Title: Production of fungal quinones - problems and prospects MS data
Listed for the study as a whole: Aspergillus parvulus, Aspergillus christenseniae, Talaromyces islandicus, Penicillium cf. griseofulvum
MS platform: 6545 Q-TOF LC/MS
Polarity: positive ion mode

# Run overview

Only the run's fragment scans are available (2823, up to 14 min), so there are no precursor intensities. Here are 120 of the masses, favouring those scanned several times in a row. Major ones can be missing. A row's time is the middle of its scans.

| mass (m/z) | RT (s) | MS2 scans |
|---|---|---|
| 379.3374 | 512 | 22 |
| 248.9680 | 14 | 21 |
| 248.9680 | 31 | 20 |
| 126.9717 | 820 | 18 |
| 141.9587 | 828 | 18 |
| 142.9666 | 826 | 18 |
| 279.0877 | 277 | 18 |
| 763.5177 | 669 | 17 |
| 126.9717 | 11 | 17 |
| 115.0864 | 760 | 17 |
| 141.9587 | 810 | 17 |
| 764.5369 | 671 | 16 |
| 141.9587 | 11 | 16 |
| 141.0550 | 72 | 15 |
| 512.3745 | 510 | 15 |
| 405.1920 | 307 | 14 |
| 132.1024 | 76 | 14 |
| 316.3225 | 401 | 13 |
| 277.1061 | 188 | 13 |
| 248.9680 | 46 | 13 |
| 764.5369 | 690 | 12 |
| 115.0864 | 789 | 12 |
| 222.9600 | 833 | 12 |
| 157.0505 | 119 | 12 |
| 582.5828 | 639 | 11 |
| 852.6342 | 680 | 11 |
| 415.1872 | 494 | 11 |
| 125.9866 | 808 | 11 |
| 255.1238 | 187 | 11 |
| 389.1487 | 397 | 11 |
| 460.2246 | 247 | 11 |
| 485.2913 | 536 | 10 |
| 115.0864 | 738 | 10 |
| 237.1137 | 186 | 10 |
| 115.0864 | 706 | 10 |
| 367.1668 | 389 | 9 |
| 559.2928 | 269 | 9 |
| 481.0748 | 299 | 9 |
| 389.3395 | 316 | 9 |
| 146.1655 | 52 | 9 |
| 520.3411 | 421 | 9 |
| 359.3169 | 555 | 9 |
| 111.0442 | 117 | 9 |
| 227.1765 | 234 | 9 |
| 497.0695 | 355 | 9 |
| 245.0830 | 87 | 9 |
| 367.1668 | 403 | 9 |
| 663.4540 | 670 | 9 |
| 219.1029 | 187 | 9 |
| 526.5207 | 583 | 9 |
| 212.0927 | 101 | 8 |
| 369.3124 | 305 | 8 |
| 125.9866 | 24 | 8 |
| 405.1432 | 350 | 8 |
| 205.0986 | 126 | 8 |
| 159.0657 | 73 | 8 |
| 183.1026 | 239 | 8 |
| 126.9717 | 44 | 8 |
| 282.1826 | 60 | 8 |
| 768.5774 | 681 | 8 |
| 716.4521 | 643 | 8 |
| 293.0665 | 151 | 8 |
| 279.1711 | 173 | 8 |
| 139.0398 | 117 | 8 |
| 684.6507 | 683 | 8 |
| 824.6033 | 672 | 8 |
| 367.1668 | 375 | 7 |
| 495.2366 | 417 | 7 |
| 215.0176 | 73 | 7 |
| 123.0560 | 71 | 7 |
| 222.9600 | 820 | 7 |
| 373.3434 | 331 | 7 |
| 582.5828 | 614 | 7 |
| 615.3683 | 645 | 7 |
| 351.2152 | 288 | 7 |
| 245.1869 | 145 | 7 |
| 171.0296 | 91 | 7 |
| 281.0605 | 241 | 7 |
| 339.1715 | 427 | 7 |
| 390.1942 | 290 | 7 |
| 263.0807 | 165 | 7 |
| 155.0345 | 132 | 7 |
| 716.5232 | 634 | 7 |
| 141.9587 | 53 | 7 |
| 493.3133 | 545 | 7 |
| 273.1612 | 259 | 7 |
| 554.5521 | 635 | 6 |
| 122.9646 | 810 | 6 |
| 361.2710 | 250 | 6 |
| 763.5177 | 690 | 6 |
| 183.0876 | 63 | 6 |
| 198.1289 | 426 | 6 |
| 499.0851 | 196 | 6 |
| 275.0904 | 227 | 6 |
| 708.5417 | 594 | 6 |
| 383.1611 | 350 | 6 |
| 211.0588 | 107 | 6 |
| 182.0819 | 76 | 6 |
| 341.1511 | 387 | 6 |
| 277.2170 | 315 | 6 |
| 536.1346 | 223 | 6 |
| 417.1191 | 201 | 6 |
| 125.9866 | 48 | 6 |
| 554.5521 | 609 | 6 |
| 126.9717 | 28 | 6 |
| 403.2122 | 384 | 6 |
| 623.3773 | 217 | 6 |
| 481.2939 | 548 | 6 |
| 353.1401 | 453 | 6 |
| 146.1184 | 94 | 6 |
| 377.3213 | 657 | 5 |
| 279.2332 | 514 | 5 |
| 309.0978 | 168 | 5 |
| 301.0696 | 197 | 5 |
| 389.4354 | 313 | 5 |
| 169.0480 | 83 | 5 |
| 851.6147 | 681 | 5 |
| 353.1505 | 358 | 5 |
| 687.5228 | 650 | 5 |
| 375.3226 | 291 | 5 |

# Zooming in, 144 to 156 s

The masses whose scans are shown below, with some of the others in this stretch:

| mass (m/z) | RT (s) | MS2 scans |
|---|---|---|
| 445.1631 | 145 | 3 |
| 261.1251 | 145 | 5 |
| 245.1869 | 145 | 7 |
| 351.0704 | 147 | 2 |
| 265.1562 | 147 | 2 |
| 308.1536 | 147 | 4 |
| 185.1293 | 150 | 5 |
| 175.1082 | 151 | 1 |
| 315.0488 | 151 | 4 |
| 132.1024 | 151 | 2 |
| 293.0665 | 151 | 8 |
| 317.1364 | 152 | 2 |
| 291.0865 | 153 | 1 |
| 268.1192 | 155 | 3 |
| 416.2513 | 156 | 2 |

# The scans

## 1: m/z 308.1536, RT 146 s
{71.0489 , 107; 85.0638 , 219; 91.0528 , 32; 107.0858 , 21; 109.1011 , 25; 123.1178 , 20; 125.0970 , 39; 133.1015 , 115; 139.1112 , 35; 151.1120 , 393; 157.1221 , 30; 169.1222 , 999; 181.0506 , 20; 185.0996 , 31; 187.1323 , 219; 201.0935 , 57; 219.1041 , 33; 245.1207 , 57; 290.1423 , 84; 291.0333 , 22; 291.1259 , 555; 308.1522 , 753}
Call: Composition C13H26NO5S+; not identified further. Estimated probability 1.00. Likely class: Carboxylic acids and derivatives.
Assigned peaks: 308.1522: precursor; 291.1259: C13H23O5S+ (loss of NH3); 290.1423: C13H24NO4S+ (loss of H2O); 245.1207: C12H21O3S+ (loss of CH5NO2); 201.0935: C10H17O2S+; 187.1323: C10H19O3+; 169.1222: C10H17O2+; 151.1120: C10H15O+; 133.1015: C10H13+; 85.0638: C5H9O+; 71.0489: C4H7O+

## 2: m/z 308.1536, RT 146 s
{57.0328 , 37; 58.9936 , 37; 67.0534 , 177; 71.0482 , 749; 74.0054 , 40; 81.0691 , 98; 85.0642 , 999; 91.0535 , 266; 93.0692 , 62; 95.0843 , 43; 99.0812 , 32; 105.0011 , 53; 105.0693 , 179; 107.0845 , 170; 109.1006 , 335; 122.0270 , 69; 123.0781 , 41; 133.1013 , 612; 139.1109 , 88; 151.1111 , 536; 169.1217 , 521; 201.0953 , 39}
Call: Composition C13H26NO5S+; not identified further. Estimated probability 0.98.
Assigned peaks: 169.1217: C10H17O2+; 151.1111: C10H15O+; 139.1109: C9H15O+; 133.1013: C10H13+; 122.0270: C3H8NO2S+; 109.1006: C8H13+; 107.0845: C8H11+; 105.0693: C8H9+; 105.0011: C3H5O2S+; 95.0843: C7H11+; 93.0692: C7H9+; 91.0535: C7H7+; 85.0642: C5H9O+; 81.0691: C6H9+; 74.0054: C2H4NS+; 71.0482: C4H7O+; 67.0534: C5H7+

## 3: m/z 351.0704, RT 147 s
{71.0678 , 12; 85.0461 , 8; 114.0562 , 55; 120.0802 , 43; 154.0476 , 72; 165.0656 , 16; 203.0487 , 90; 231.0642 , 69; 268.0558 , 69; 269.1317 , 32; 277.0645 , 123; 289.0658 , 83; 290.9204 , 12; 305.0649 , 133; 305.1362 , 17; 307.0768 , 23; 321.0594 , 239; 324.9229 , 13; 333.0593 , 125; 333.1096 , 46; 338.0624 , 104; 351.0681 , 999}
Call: Neutral losses: H2O to 333.0593. Fragments with one fitting formula: 120.0802 C8H10N+.

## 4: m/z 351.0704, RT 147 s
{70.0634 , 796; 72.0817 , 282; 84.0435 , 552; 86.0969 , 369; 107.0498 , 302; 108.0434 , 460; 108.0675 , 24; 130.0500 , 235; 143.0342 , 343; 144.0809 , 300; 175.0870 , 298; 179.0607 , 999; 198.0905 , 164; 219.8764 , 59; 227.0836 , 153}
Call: Fragments with one fitting formula: 144.0809 C10H10N+, 86.0969 C5H12N+, 72.0817 C4H10N+, 70.0634 C4H8N+.

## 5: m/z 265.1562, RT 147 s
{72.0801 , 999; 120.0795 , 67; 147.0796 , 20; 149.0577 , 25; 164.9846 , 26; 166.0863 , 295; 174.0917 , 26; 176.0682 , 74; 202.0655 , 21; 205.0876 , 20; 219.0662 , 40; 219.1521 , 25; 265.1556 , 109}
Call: [M+H]+ of C14H20N2O3; probably Valylphenylalanine, CC(C)C(N)C(=O)NC(Cc1ccccc1)C(=O)O or a near isomer. Estimated probability 0.74. Likely class: Carboxylic acids and derivatives.
Assigned peaks: 265.1556: precursor; 166.0863: C9H12NO2+ (loss of C5H9NO); 120.0795: C8H10N+; 72.0801: C4H10N+

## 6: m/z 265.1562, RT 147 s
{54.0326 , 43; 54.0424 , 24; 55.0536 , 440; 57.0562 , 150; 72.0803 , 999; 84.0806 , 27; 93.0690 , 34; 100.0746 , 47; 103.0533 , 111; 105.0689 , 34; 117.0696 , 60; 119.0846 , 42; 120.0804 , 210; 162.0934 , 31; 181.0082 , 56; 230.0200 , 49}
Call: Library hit: Valylphenylalanine; C14H20N2O3; [M+H]+; CC(C)C(N)C(=O)NC(Cc1ccccc1)C(=O)O. Stereochemistry is not determined.
Assigned peaks: 120.0804: C8H10N+ phenylalanine immonium; 103.0533: C8H7+; 93.0690: C7H9+ (*Cc1ccccc1); 72.0803: C4H10N+ valine immonium; 55.0536: C4H7+

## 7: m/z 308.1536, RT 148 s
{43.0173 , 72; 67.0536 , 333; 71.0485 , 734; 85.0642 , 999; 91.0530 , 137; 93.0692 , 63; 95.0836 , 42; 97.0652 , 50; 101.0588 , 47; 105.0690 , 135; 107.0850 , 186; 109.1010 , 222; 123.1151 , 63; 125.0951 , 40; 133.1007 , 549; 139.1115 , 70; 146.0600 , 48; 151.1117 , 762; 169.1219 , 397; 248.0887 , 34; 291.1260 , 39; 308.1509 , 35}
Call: Composition C13H26NO5S+; not identified further. Estimated probability 0.98. Likely class: Carboxylic acids and derivatives.
Assigned peaks: 308.1509: precursor; 169.1219: C10H17O2+; 151.1117: C10H15O+; 146.0600: C9H8NO+; 139.1115: C9H15O+; 133.1007: C10H13+; 125.0951: C8H13O+; 123.1151: C9H15+; 109.1010: C8H13+; 107.0850: C8H11+; 105.0690: C8H9+; 101.0588: C5H9O2+; 97.0652: C6H9O+; 95.0836: C7H11+; 93.0692: C7H9+; 91.0530: C7H7+; 85.0642: C5H9O+; 71.0485: C4H7O+; 67.0536: C5H7+; 43.0173: C2H3O+

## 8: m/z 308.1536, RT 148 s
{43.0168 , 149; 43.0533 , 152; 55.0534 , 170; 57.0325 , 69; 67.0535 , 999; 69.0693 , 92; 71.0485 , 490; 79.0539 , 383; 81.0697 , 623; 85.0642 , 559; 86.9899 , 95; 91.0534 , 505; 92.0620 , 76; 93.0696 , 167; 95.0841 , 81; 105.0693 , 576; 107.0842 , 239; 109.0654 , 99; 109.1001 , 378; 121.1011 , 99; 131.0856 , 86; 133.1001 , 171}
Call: Composition C13H26NO5S+; not identified further. Estimated probability 0.97. Likely class: Carboxylic acids and derivatives.
Assigned peaks: 133.1001: C10H13+; 131.0856: C10H11+; 121.1011: C9H13+; 109.1001: C8H13+; 109.0654: C7H9O+; 107.0842: C8H11+; 105.0693: C8H9+; 95.0841: C7H11+; 93.0696: C7H9+; 91.0534: C7H7+; 86.9899: C3H3OS+; 85.0642: C5H9O+; 81.0697: C6H9+; 79.0539: C6H7+; 71.0485: C4H7O+; 69.0693: C5H9+; 67.0535: C5H7+; 57.0325: C3H5O+; 55.0534: C4H7+; 43.0533: C3H7+; 43.0168: C2H3O+

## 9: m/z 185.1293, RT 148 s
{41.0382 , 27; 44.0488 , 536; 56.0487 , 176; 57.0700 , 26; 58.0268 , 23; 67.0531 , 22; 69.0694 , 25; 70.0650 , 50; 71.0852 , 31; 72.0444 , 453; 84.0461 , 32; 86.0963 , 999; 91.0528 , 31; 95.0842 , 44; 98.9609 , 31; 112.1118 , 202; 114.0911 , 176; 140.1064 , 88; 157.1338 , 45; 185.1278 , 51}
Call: Composition C9H17N2O2+; not identified further. Estimated probability 1.00. Likely class: Carboxylic acids and derivatives.
Assigned peaks: 185.1278: precursor; 157.1338: C8H17N2O+ (loss of CO); 140.1064: C8H14NO+ (loss of CH3NO); 114.0911: C6H12NO+ (loss of C3H5NO); 112.1118: C7H14N+ (loss of C2H3NO2); 95.0842: C7H11+ (loss of C2H6N2O2); 86.0963: C5H12N+ (loss of C4H5NO2); 72.0444: C3H6NO+; 70.0650: C4H8N+; 56.0487: C3H6N+; 44.0488: C2H6N+

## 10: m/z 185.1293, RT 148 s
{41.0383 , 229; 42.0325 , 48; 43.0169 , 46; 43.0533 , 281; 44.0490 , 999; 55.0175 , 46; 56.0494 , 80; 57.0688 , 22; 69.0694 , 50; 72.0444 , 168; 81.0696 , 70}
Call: Ion C9H17N2O2+, likely [M+H]+ of C9H16N2O2; structure open. Estimated probability 0.99. Likely class: Carboxylic acids and derivatives.
Assigned peaks: 81.0696: C6H9+; 72.0444: C3H6NO+; 69.0694: C5H9+; 56.0494: C3H6N+; 55.0175: C3H3O+; 44.0490: C2H6N+; 43.0533: C3H7+; 43.0169: C2H3O+; 42.0325: C2H4N+; 41.0383: C3H5+

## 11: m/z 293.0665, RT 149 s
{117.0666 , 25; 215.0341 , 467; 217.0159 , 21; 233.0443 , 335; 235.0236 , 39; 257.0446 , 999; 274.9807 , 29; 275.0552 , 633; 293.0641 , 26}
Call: Ion C14H13O7+, likely [M+H]+ of C14H12O7; structure open. Estimated probability 0.99.
Possible structures for C14H12O7 [M+H]+ (probability): CC(=O)CC(O)c1coc2cc(O)cc(C(=O)O)c2c1=O: 0.17; not listed: 0.83
Assigned peaks: 293.0641: precursor; 275.0552: C14H11O6+ (loss of H2O); 257.0446: C14H9O5+ (loss of 2 H2O); 233.0443: C12H9O5+ (loss of C2H4O2); 215.0341: C12H7O4+ (loss of C2H6O3)

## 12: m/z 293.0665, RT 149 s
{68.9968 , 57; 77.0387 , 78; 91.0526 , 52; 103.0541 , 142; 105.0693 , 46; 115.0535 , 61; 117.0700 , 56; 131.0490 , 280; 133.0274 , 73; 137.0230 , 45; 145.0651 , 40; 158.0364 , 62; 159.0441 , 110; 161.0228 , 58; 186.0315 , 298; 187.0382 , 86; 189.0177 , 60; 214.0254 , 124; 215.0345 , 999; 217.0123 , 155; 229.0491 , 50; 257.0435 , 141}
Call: Ion C14H13O7+, likely [M+H]+ of C14H12O7; structure open. Estimated probability 0.95.
Possible structures for C14H12O7 [M+H]+ (probability): CC(=O)CC(O)c1coc2cc(O)cc(C(=O)O)c2c1=O: 0.23; 3,4,5-triacetylphthalic acid, CC(=O)c1cc(C(=O)O)c(C(=O)O)c(C(C)=O)c1C(C)=O: 0.03; not listed: 0.74
Assigned peaks: 257.0435: C14H9O5+ (loss of 2 H2O); 229.0491: C13H9O4+ (loss of CH2O2 + H2O); 215.0345: C12H7O4+ (loss of C2H6O3); 187.0382: C11H7O3+; 161.0228: C9H5O3+; 159.0441: C10H7O2+; 137.0230: C7H5O3+; 133.0274: C8H5O2+; 131.0490: C9H7O+; 117.0700: C9H9+; 115.0535: C9H7+; 105.0693: C8H9+; 103.0541: C8H7+; 91.0526: C7H7+; 77.0387: C6H5+; 68.9968: C3HO2+

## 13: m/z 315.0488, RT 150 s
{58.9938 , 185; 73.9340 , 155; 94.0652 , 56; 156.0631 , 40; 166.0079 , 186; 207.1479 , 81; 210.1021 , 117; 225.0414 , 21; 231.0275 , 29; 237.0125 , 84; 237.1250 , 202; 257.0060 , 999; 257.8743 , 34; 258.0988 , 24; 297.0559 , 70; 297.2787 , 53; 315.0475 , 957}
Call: Appears at about the same time as scan 11, and together they fit one molecule, C14H12O7, as [M+H]+ there and [M+Na]+ here. So this ion is probably C14H12NaO7+.

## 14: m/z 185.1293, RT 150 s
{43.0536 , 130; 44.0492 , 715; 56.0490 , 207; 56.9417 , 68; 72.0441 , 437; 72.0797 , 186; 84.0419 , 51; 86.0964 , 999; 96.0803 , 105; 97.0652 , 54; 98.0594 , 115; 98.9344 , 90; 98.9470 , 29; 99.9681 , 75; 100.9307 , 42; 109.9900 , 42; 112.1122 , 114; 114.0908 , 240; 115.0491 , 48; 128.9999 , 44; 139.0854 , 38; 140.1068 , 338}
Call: Composition C9H17N2O2+; not identified further. Estimated probability 1.00.
Assigned peaks: 140.1068: C8H14NO+ (loss of CH3NO); 115.0491: C4H7N2O2+ (loss of C5H10); 114.0908: C6H12NO+ (loss of C3H5NO); 112.1122: C7H14N+ (loss of C2H3NO2); 98.0594: C5H8NO+ (loss of C4H9NO); 97.0652: C6H9O+ (loss of C3H8N2O); 96.0803: C6H10N+ (loss of C3H7NO2); 86.0964: C5H12N+ (loss of C4H5NO2); 72.0797: C4H10N+; 72.0441: C3H6NO+; 56.0490: C3H6N+; 44.0492: C2H6N+; 43.0536: C3H7+

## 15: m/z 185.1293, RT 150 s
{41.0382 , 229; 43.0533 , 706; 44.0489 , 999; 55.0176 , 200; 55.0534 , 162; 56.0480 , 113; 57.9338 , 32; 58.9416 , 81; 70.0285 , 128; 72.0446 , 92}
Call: Ion C9H17N2O2+, likely [M+H]+ of C9H16N2O2; structure open. Estimated probability 0.97. Likely class: Carboxylic acids and derivatives.
Assigned peaks: 72.0446: C3H6NO+; 70.0285: C3H4NO+; 56.0480: C3H6N+; 55.0534: C4H7+; 55.0176: C3H3O+; 44.0489: C2H6N+; 43.0533: C3H7+; 41.0382: C3H5+

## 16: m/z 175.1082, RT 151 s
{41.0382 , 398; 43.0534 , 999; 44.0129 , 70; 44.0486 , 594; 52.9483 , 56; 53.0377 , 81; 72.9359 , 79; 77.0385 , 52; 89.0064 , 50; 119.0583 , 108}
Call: Ion C7H15N2O3+, likely [M+H]+ of C7H14N2O3; structure open. Estimated probability 0.90. Likely class: Carboxylic acids and derivatives. A better scan would help confirm this.
Possible structures for C7H14N2O3 [M+H]+ (probability): CC(C)CC(NC(N)=O)C(=O)O: 0.11; carbamoyl (2S)-2-amino-4-methylpentanoate, CC(C)CC(N)C(=O)OC(N)=O: 0.05; not listed: 0.84
Assigned peaks: 77.0385: C6H5+; 53.0377: C4H5+; 44.0486: C2H6N+; 44.0129: CH2NO+; 43.0534: C3H7+; 41.0382: C3H5+

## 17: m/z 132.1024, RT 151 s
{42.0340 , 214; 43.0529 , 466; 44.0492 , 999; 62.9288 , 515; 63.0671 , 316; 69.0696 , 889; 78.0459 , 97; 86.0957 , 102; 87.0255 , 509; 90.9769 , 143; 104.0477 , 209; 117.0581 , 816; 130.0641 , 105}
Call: [M+H]+ of C6H13NO2; probably Leucine, CC(C)CC(N)C(=O)O or a near isomer. Estimated probability 0.72.
Assigned peaks: 86.0957: C5H12N+ (loss of CH2O2); 69.0696: C5H9+ (loss of CH5NO2); 44.0492: C2H6N+ (loss of C4H8O2); 43.0529: C3H7+ (loss of C3H7NO2); 42.0340: C2H4N+ (loss of C4H10O2)

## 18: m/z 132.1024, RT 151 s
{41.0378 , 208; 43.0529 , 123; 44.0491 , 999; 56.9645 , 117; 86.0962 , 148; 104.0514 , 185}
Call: Tentatively Leucine, CC(C)CC(N)C(=O)O or a related isomer (C6H13NO2, [M+H]+). Estimated probability 0.61. Likely class: Carboxylic acids and derivatives.
Assigned peaks: 86.0962: C5H12N+ (loss of CH2O2); 44.0491: C2H6N+ (loss of C4H8O2); 43.0529: C3H7+ (loss of C3H7NO2); 41.0378: C3H5+ (loss of C3H9NO2)

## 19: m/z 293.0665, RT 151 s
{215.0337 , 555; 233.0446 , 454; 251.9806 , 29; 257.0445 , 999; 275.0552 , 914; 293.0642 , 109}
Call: Ion C14H13O7+, likely [M+H]+ of C14H12O7; structure open. Estimated probability 0.99.
Possible structures for C14H12O7 [M+H]+ (probability): CC(=O)CC(O)c1coc2cc(O)cc(C(=O)O)c2c1=O: 0.17; not listed: 0.83
Assigned peaks: 293.0642: precursor; 275.0552: C14H11O6+ (loss of H2O); 257.0445: C14H9O5+ (loss of 2 H2O); 233.0446: C12H9O5+ (loss of C2H4O2); 215.0337: C12H7O4+ (loss of C2H6O3)

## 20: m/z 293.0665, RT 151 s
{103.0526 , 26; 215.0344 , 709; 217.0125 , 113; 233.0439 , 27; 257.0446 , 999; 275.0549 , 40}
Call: Ion C14H13O7+, likely [M+H]+ of C14H12O7; structure open. Estimated probability 0.98.
Possible structures for C14H12O7 [M+H]+ (probability): CC(=O)CC(O)c1coc2cc(O)cc(C(=O)O)c2c1=O: 0.17; not listed: 0.83
Assigned peaks: 275.0549: C14H11O6+ (loss of H2O); 257.0446: C14H9O5+ (loss of 2 H2O); 215.0344: C12H7O4+ (loss of C2H6O3)

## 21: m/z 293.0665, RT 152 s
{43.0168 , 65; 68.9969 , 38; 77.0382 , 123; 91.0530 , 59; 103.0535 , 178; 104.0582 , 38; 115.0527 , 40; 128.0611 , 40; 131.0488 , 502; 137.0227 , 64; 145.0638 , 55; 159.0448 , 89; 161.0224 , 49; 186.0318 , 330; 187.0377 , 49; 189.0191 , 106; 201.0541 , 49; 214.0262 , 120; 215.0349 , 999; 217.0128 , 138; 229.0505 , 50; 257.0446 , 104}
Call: Ion C14H13O7+, likely [M+H]+ of C14H12O7; structure open. Estimated probability 0.95.
Possible structures for C14H12O7 [M+H]+ (probability): CC(=O)CC(O)c1coc2cc(O)cc(C(=O)O)c2c1=O: 0.23; 3,4,5-triacetylphthalic acid, CC(=O)c1cc(C(=O)O)c(C(=O)O)c(C(C)=O)c1C(C)=O: 0.03; not listed: 0.74
Assigned peaks: 257.0446: C14H9O5+ (loss of 2 H2O); 229.0505: C13H9O4+ (loss of CH2O2 + H2O); 215.0349: C12H7O4+ (loss of C2H6O3); 201.0541: C12H9O3+ (loss of C2H4O4); 161.0224: C9H5O3+; 159.0448: C10H7O2+; 145.0638: C10H9O+; 137.0227: C7H5O3+; 131.0488: C9H7O+; 115.0527: C9H7+; 103.0535: C8H7+; 91.0530: C7H7+; 77.0382: C6H5+; 43.0168: C2H3O+

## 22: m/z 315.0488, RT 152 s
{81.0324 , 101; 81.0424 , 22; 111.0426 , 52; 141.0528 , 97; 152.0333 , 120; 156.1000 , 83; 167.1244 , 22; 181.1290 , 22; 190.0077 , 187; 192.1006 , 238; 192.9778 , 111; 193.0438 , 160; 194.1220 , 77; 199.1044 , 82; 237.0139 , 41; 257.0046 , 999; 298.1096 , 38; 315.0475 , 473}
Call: Elutes with scan 11, and the two masses fit one molecule, C14H12O7, as [M+H]+ there and [M+Na]+ here. The ion is then C14H12NaO7+.
Assigned peaks: 315.0475: precursor; 81.0324: C5H5O+

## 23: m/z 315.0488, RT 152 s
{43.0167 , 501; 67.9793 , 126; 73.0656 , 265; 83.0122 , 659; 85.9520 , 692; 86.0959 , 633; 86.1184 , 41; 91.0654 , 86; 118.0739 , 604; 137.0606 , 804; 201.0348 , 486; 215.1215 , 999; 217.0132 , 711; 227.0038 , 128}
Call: Elutes with scan 11, and the two masses fit one molecule, C14H12O7, as [M+H]+ there and [M+Na]+ here. From this scan alone: Fragments with one fitting formula: 86.0959 C5H12N+, 73.0656 C4H9O+, 43.0167 C2H3O+.

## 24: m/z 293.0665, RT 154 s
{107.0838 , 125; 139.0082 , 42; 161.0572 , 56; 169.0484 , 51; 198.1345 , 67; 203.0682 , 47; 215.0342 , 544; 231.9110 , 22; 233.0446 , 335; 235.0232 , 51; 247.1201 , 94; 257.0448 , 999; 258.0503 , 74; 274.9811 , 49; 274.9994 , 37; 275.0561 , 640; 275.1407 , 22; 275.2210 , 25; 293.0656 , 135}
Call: Ion C14H13O7+, likely [M+H]+ of C14H12O7; structure open. Estimated probability 0.96.
Possible structures for C14H12O7 [M+H]+ (probability): CC(=O)CC(O)c1coc2cc(O)cc(C(=O)O)c2c1=O: 0.16; not listed: 0.84
Assigned peaks: 293.0656: precursor; 275.0561: C14H11O6+ (loss of H2O); 257.0448: C14H9O5+ (loss of 2 H2O); 235.0232: C11H7O6+ (loss of C3H6O); 233.0446: C12H9O5+ (loss of C2H4O2); 215.0342: C12H7O4+ (loss of C2H6O3); 203.0682: C12H11O3+ (loss of C2H2O4); 169.0484: C8H9O4+

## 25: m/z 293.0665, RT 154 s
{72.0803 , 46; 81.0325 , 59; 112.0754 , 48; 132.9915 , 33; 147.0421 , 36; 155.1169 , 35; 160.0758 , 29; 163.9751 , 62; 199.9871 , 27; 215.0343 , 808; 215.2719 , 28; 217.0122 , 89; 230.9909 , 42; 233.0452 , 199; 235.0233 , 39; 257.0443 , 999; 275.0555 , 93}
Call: Ion C14H13O7+, likely [M+H]+ of C14H12O7; structure open. Estimated probability 0.96.
Possible structures for C14H12O7 [M+H]+ (probability): CC(=O)CC(O)c1coc2cc(O)cc(C(=O)O)c2c1=O: 0.16; not listed: 0.84
Assigned peaks: 275.0555: C14H11O6+ (loss of H2O); 257.0443: C14H9O5+ (loss of 2 H2O); 233.0452: C12H9O5+ (loss of C2H4O2); 215.0343: C12H7O4+ (loss of C2H6O3); 81.0325: C5H5O+

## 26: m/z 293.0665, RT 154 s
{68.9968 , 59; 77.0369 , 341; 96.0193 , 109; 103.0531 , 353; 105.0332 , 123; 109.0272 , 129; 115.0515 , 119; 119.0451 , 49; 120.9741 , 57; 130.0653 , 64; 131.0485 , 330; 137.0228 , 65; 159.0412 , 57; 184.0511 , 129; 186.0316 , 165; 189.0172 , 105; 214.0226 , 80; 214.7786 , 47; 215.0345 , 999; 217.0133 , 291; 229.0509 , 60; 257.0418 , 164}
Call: Ion C14H13O7+, likely [M+H]+ of C14H12O7; structure open. Estimated probability 0.93.
Possible structures for C14H12O7 [M+H]+ (probability): CC(=O)CC(O)c1coc2cc(O)cc(C(=O)O)c2c1=O: 0.23; 3,4,5-triacetylphthalic acid, CC(=O)c1cc(C(=O)O)c(C(=O)O)c(C(C)=O)c1C(C)=O: 0.03; not listed: 0.74
Assigned peaks: 257.0418: C14H9O5+ (loss of 2 H2O); 229.0509: C13H9O4+ (loss of CH2O2 + H2O); 215.0345: C12H7O4+ (loss of C2H6O3); 137.0228: C7H5O3+; 131.0485: C9H7O+; 109.0272: C6H5O2+; 105.0332: C7H5O+; 103.0531: C8H7+; 77.0369: C6H5+; 68.9968: C3HO2+

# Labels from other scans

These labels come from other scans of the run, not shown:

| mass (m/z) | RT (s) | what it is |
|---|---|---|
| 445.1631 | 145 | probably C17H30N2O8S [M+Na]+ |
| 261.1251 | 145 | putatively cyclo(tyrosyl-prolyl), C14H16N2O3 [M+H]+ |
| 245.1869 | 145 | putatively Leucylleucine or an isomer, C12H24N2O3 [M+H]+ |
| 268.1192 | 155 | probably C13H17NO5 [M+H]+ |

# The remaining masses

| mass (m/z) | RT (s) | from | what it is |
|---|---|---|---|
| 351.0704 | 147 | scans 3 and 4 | unknown |
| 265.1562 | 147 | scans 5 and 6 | likely Valylphenylalanine or an isomer, C14H20N2O3 [M+H]+ |
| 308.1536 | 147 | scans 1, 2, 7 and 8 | C13H26NO5S+ |
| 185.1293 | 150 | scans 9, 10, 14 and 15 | probably C9H16N2O2 [M+H]+ |
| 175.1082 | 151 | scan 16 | probably C7H14N2O3 [M+H]+ |
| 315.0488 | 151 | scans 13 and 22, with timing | probably [M+Na]+ of the molecule that gives 293.0665 (C14H12O7) |
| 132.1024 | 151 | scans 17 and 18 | likely Leucine or an isomer, C6H13NO2 [M+H]+ |
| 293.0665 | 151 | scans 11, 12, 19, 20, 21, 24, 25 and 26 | probably C14H12O7 [M+H]+ |
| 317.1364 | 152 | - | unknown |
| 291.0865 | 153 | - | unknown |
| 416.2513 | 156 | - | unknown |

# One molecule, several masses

- At 151 s, 2 masses probably come from one molecule, C14H12O7: 293.0665 [M+H]+ and 315.0488 [M+Na]+.